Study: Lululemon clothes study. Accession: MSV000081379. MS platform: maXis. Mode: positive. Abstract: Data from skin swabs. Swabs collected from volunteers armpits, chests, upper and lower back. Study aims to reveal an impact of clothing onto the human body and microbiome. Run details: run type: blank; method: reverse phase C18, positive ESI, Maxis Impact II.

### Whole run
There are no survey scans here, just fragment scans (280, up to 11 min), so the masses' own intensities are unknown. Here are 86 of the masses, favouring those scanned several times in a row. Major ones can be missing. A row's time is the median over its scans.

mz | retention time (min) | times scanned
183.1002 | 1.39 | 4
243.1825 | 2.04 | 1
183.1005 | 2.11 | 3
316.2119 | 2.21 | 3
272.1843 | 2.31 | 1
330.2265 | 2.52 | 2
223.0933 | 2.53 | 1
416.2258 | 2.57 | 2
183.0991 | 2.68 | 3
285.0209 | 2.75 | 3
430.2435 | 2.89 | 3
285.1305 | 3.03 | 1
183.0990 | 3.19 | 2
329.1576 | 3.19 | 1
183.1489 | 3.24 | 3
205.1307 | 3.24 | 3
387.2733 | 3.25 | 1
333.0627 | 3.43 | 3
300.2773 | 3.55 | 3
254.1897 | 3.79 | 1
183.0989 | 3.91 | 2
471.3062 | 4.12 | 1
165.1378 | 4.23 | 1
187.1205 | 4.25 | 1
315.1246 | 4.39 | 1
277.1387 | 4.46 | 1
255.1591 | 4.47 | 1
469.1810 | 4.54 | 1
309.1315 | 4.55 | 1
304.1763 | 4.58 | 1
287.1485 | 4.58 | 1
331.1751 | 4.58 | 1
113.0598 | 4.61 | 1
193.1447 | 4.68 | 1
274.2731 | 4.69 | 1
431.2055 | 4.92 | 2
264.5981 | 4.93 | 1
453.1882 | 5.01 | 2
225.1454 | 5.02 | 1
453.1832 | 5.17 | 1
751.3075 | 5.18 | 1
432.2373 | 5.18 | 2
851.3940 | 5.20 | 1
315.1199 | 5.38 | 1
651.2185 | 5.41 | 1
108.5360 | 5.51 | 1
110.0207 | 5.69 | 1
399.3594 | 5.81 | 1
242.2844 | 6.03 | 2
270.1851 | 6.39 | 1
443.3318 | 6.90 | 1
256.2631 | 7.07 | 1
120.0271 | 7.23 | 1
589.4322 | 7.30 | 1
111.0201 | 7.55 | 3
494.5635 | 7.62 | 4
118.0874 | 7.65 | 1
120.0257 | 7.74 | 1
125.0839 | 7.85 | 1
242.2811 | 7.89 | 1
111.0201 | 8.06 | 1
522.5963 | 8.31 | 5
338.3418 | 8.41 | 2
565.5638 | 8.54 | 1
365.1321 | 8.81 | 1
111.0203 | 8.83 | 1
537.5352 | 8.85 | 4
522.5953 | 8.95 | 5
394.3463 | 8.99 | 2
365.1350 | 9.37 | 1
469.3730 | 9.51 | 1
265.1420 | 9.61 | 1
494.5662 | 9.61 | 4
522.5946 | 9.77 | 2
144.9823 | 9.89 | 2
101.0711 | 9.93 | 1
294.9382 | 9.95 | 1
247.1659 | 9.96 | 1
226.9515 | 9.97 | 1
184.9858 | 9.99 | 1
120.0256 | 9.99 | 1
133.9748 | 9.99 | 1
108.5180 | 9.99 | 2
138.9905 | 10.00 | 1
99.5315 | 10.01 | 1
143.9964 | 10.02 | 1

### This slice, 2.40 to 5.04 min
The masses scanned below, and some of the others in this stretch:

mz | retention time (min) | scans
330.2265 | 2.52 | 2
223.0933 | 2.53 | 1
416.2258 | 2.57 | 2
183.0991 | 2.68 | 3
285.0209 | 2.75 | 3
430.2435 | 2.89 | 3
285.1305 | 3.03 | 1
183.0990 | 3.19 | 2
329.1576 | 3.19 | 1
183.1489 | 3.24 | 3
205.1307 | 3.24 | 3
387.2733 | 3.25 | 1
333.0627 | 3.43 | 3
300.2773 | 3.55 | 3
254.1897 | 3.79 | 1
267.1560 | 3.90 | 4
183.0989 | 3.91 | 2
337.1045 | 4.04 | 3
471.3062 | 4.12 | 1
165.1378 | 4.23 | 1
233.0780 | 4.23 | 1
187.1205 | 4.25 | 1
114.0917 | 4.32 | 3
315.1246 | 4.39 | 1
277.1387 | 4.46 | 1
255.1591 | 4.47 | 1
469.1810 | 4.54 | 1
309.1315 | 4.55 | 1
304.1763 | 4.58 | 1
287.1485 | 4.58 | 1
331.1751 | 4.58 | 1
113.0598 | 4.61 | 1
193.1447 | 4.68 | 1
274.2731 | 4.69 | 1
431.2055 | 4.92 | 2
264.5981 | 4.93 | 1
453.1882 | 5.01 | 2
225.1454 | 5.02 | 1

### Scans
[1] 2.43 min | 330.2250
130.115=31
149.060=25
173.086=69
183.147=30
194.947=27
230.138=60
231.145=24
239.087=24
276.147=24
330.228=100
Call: Ion formula probably C17H32NO5+. This scan alone may not settle the call. Much of the strong signal is not assigned to this ion.

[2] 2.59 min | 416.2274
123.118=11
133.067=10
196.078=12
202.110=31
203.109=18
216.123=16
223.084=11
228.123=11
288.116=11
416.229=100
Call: C20H34NO8+; most likely C20H33NO8 as [M+H]+. No structure assigned. This scan alone may not settle the call.
Structure candidates for C20H33NO8 [M+H]+, most likely first: 16% COC(=O)CCC(=O)OCCN1C(C)(C)CC(OC(=O)CCC(=O)O)CC1(C)C (in silico); 84% not listed

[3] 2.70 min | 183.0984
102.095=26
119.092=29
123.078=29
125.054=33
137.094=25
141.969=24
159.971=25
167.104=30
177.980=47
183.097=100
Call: Losses from the precursor: CH2O2 to 137.094, C2H4O2 to 123.078. Ion formula probably C8H16NaO3+. This ion alone may not settle the call. Much of the strong signal is not assigned to this ion.

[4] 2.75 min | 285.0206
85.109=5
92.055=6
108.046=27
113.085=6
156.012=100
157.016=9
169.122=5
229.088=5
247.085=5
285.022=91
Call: Fragment formulas: 156.012 C6H6NO2S+, 108.046 C6H6NO+. [M+H]+ of C10H9ClN4O2S; a weak lead is Sulfaclozine, Nc1ccc(S(=O)(=O)Nc2cncc(Cl)n2)cc1 or something close to it. Class: Benzene and substituted derivatives.
Structure candidates for C10H9ClN4O2S [M+H]+, most likely first: 43% Sulfaclozine, Nc1ccc(S(=O)(=O)Nc2cncc(Cl)n2)cc1; 39% Sulfachloropyridazine, Nc1ccc(S(=O)(=O)Nc2ccc(Cl)nn2)cc1; 18% not listed

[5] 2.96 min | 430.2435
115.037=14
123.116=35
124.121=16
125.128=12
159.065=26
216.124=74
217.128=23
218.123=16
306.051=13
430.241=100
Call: Tentatively COC(=O)CCC(=O)OCCN1C(C)(C)CC(OC(=O)CCC(=O)OC)CC1(C)C (C21H35NO8, [M+H]+). Class: Carboxylic acids and derivatives. This scan alone may not settle the call.
Structure candidates for C21H35NO8 [M+H]+, most likely first: 62% COC(=O)CCC(=O)OCCN1C(C)(C)CC(OC(=O)CCC(=O)OC)CC1(C)C; 38% not listed

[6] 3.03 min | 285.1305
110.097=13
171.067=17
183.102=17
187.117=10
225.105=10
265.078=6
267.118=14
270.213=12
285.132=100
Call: Losses from the precursor: H2O to 267.118. Ion formula probably C12H22NaO6+. This ion alone may not settle the call.

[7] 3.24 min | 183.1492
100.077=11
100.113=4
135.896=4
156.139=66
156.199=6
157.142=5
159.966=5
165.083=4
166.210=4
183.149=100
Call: Losses from the precursor: HCN to 156.139. Ion formula probably C10H19N2O+.

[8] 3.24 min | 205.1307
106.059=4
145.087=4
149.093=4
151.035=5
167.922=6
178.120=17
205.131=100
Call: Losses from the precursor: HCN to 178.120. Ion formula probably C10H18N2NaO+. This scan alone may not settle the call.

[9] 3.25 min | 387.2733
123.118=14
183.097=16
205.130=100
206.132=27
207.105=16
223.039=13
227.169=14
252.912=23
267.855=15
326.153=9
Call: Composition C20H36N4NaO2+; not identified further. This scan alone may not settle the call.

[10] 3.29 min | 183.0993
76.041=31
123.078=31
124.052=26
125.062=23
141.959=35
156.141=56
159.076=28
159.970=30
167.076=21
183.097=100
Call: Losses from the precursor: C2H4O2 to 123.078. Low-mass fragments fit 76.041 C2H6NO2+.

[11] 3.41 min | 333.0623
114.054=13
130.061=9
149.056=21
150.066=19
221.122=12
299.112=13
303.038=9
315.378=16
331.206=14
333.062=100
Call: Ion formula probably C12H14N4NaO4S+. This ion alone may not settle the call.

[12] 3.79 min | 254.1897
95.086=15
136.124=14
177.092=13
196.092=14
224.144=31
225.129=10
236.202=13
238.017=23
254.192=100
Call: Ion formula probably C18H24N+. This scan alone may not settle the call.

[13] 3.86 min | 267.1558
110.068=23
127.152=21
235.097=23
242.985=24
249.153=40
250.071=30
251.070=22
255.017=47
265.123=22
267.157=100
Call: Ion formula probably C15H23O4+. This scan alone may not settle the call. Much of the strong signal is not assigned to this ion.

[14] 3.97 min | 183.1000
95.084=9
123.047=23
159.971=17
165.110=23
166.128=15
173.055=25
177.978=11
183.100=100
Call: Composition C10H15O3+; not identified further. This scan alone may not settle the call.

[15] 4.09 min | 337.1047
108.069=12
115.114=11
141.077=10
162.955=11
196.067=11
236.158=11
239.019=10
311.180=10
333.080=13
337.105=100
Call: Ion formula probably C18H18NaO5+. This ion alone may not settle the call.

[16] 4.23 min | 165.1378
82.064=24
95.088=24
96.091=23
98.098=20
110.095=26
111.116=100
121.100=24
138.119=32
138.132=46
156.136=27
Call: Low-mass fragments fit 111.116 C8H15+, 98.098 C6H12N+.

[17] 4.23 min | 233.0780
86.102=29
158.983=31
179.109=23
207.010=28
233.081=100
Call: Ion formula probably C11H14NaO4+. This scan alone may not settle the call.

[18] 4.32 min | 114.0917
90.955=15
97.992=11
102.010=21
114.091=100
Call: Ion formula probably C6H12NO+.

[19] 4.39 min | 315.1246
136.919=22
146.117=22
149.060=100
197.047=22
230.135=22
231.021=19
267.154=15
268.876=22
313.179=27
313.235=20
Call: Ion formula probably C18H19O5+. This scan alone may not settle the call. Much of the strong signal is not assigned to this ion.

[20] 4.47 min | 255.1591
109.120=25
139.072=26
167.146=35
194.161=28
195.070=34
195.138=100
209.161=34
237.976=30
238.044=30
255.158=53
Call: Losses from the precursor: C2H4O2 to 195.138. Ion formula probably C14H23O4+. This scan alone may not settle the call. Much of the strong signal is not assigned to this ion.

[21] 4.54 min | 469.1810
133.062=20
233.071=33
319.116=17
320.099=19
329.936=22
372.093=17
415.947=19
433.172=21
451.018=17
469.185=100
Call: Ion formula probably C24H30NaO8+. This ion alone may not settle the call.

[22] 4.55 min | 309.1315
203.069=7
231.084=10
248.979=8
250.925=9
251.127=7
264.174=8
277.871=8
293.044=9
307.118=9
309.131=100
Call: Losses from the precursor: C6H6 to 231.084. Composition C14H22NaO6+; not identified further. This ion alone may not settle the call.

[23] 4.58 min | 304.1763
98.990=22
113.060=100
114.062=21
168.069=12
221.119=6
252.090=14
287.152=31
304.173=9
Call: Losses from the precursor: NH3 to 287.152. Peaks explained: 287.152 C14H23O6+, 221.119 C13H17O3+, 113.060 C6H9O2+. [M+NH4]+ of C14H22O6; a weak lead is C=C(C)C(=O)OCCOCCOCCOC(=O)C(=C)C or something close to it.
Structure candidates for C14H22O6 [M+NH4]+, most likely first: 36% C=C(C)C(=O)OCCOCCOCCOC(=O)C(=C)C; 4% CC=CC(=O)OCCOCCOCCOC(=O)C=CC; 60% not listed

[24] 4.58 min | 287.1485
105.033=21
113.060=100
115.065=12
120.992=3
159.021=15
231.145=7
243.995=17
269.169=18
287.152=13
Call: Appears at about the same time as scan 23, and the two masses fit one molecule, C14H22O6, as [M+NH4]+ there and [M+H]+ here. From this scan alone: Tentative formulas, best first: C14H23O6+ 0.17.

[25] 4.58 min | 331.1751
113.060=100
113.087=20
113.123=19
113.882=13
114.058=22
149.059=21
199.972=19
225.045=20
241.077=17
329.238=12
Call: Ion formula probably C16H27O7+. This ion alone may not settle the call. Much of the strong signal is not assigned to this ion.

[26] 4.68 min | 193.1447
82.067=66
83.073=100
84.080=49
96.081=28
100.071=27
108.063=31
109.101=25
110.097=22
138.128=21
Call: Tentative formulas, best first: C10H17N4+ 0.63. The first would be C10H16N4 as [M+H]+. Under C10H17N4+: fragments: 96.081 C6H10N+, 84.080 C5H10N+, 82.067 C5H8N+.

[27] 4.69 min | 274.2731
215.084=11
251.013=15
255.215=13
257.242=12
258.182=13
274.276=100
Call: Ion formula probably C16H36NO2+.

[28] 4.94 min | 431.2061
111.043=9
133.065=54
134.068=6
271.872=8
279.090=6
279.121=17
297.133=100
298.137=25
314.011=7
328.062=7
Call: C24H31O7+; most likely C24H30O7 as [M+H]+. No structure assigned. This scan alone may not settle the call.

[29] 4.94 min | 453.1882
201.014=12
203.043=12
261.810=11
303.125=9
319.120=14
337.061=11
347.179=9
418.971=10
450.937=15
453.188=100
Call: Composition C24H30NaO7+; not identified further. This ion alone may not settle the call.

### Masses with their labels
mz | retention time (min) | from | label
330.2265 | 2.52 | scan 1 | tentatively C17H32NO5+ (the spectrum may be mixed)
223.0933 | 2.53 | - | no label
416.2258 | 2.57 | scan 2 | probably C20H33NO8 [M+H]+
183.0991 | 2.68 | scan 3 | tentatively C8H16NaO3+ (the spectrum may be mixed)
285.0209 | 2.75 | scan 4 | tentatively Sulfaclozine or an isomer, C10H9ClN4O2S [M+H]+, often an added standard
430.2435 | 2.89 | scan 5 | tentatively COC(=O)CCC(=O)OCCN1C(C)(C)CC(OC(=O)CCC(=O)OC)CC1(C)C, C21H35NO8 [M+H]+, usually a lab contaminant
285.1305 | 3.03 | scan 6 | tentatively C12H22NaO6+
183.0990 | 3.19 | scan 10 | no label
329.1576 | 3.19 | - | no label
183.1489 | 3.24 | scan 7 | tentatively C10H19N2O+
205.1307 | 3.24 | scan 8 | tentatively C10H18N2NaO+
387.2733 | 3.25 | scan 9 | probably C20H36N4NaO2+
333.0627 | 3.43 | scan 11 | tentatively C12H14N4NaO4S+
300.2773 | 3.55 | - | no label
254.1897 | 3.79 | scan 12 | tentatively C18H24N+
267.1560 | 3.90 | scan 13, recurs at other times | tentatively C15H23O4+ (the spectrum may be mixed) (perhaps background, or a peak's tail)
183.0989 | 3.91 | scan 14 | probably C10H15O3+
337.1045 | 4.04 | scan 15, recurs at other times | tentatively C18H18NaO5+ (perhaps background, or a peak's tail)
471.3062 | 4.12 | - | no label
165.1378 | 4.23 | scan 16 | no label
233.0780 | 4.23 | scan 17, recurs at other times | tentatively C11H14NaO4+ (perhaps background, or a peak's tail)
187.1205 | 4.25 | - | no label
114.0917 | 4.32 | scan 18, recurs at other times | tentatively C6H12NO+ (perhaps background, or a peak's tail)
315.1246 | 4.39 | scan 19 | tentatively C18H19O5+ (the spectrum may be mixed)
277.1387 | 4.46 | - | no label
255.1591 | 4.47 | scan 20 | tentatively C14H23O4+ (the spectrum may be mixed)
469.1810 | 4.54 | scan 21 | tentatively C24H30NaO8+
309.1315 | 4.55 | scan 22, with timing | probably [M+Na]+ of the molecule that gives 304.1763 (tentatively C=C(C)C(=O)OCCOCCOCCOC(=O)C(=C)C or an isomer), usually a lab contaminant
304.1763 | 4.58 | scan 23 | tentatively C=C(C)C(=O)OCCOCCOCCOC(=O)C(=C)C or an isomer, C14H22O6 [M+NH4]+, usually a lab contaminant
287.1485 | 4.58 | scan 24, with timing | probably [M+H]+ of the molecule that gives 304.1763 (tentatively C=C(C)C(=O)OCCOCCOCCOC(=O)C(=C)C or an isomer), usually a lab contaminant
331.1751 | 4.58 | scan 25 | tentatively C16H27O7+ (the spectrum may be mixed)
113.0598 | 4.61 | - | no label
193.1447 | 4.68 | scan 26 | no label
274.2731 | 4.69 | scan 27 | tentatively C16H36NO2+
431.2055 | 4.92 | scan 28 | probably C24H30O7 [M+H]+
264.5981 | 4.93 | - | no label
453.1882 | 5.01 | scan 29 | probably C24H30NaO7+
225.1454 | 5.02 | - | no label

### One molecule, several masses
- At 4.58 min, 3 masses probably come from one molecule, tentatively C=C(C)C(=O)OCCOCCOCCOC(=O)C(=C)C or an isomer (C14H22O6), usually a lab contaminant: 304.1763 [M+NH4]+, 287.1485 [M+H]+ and 309.1315 [M+Na]+.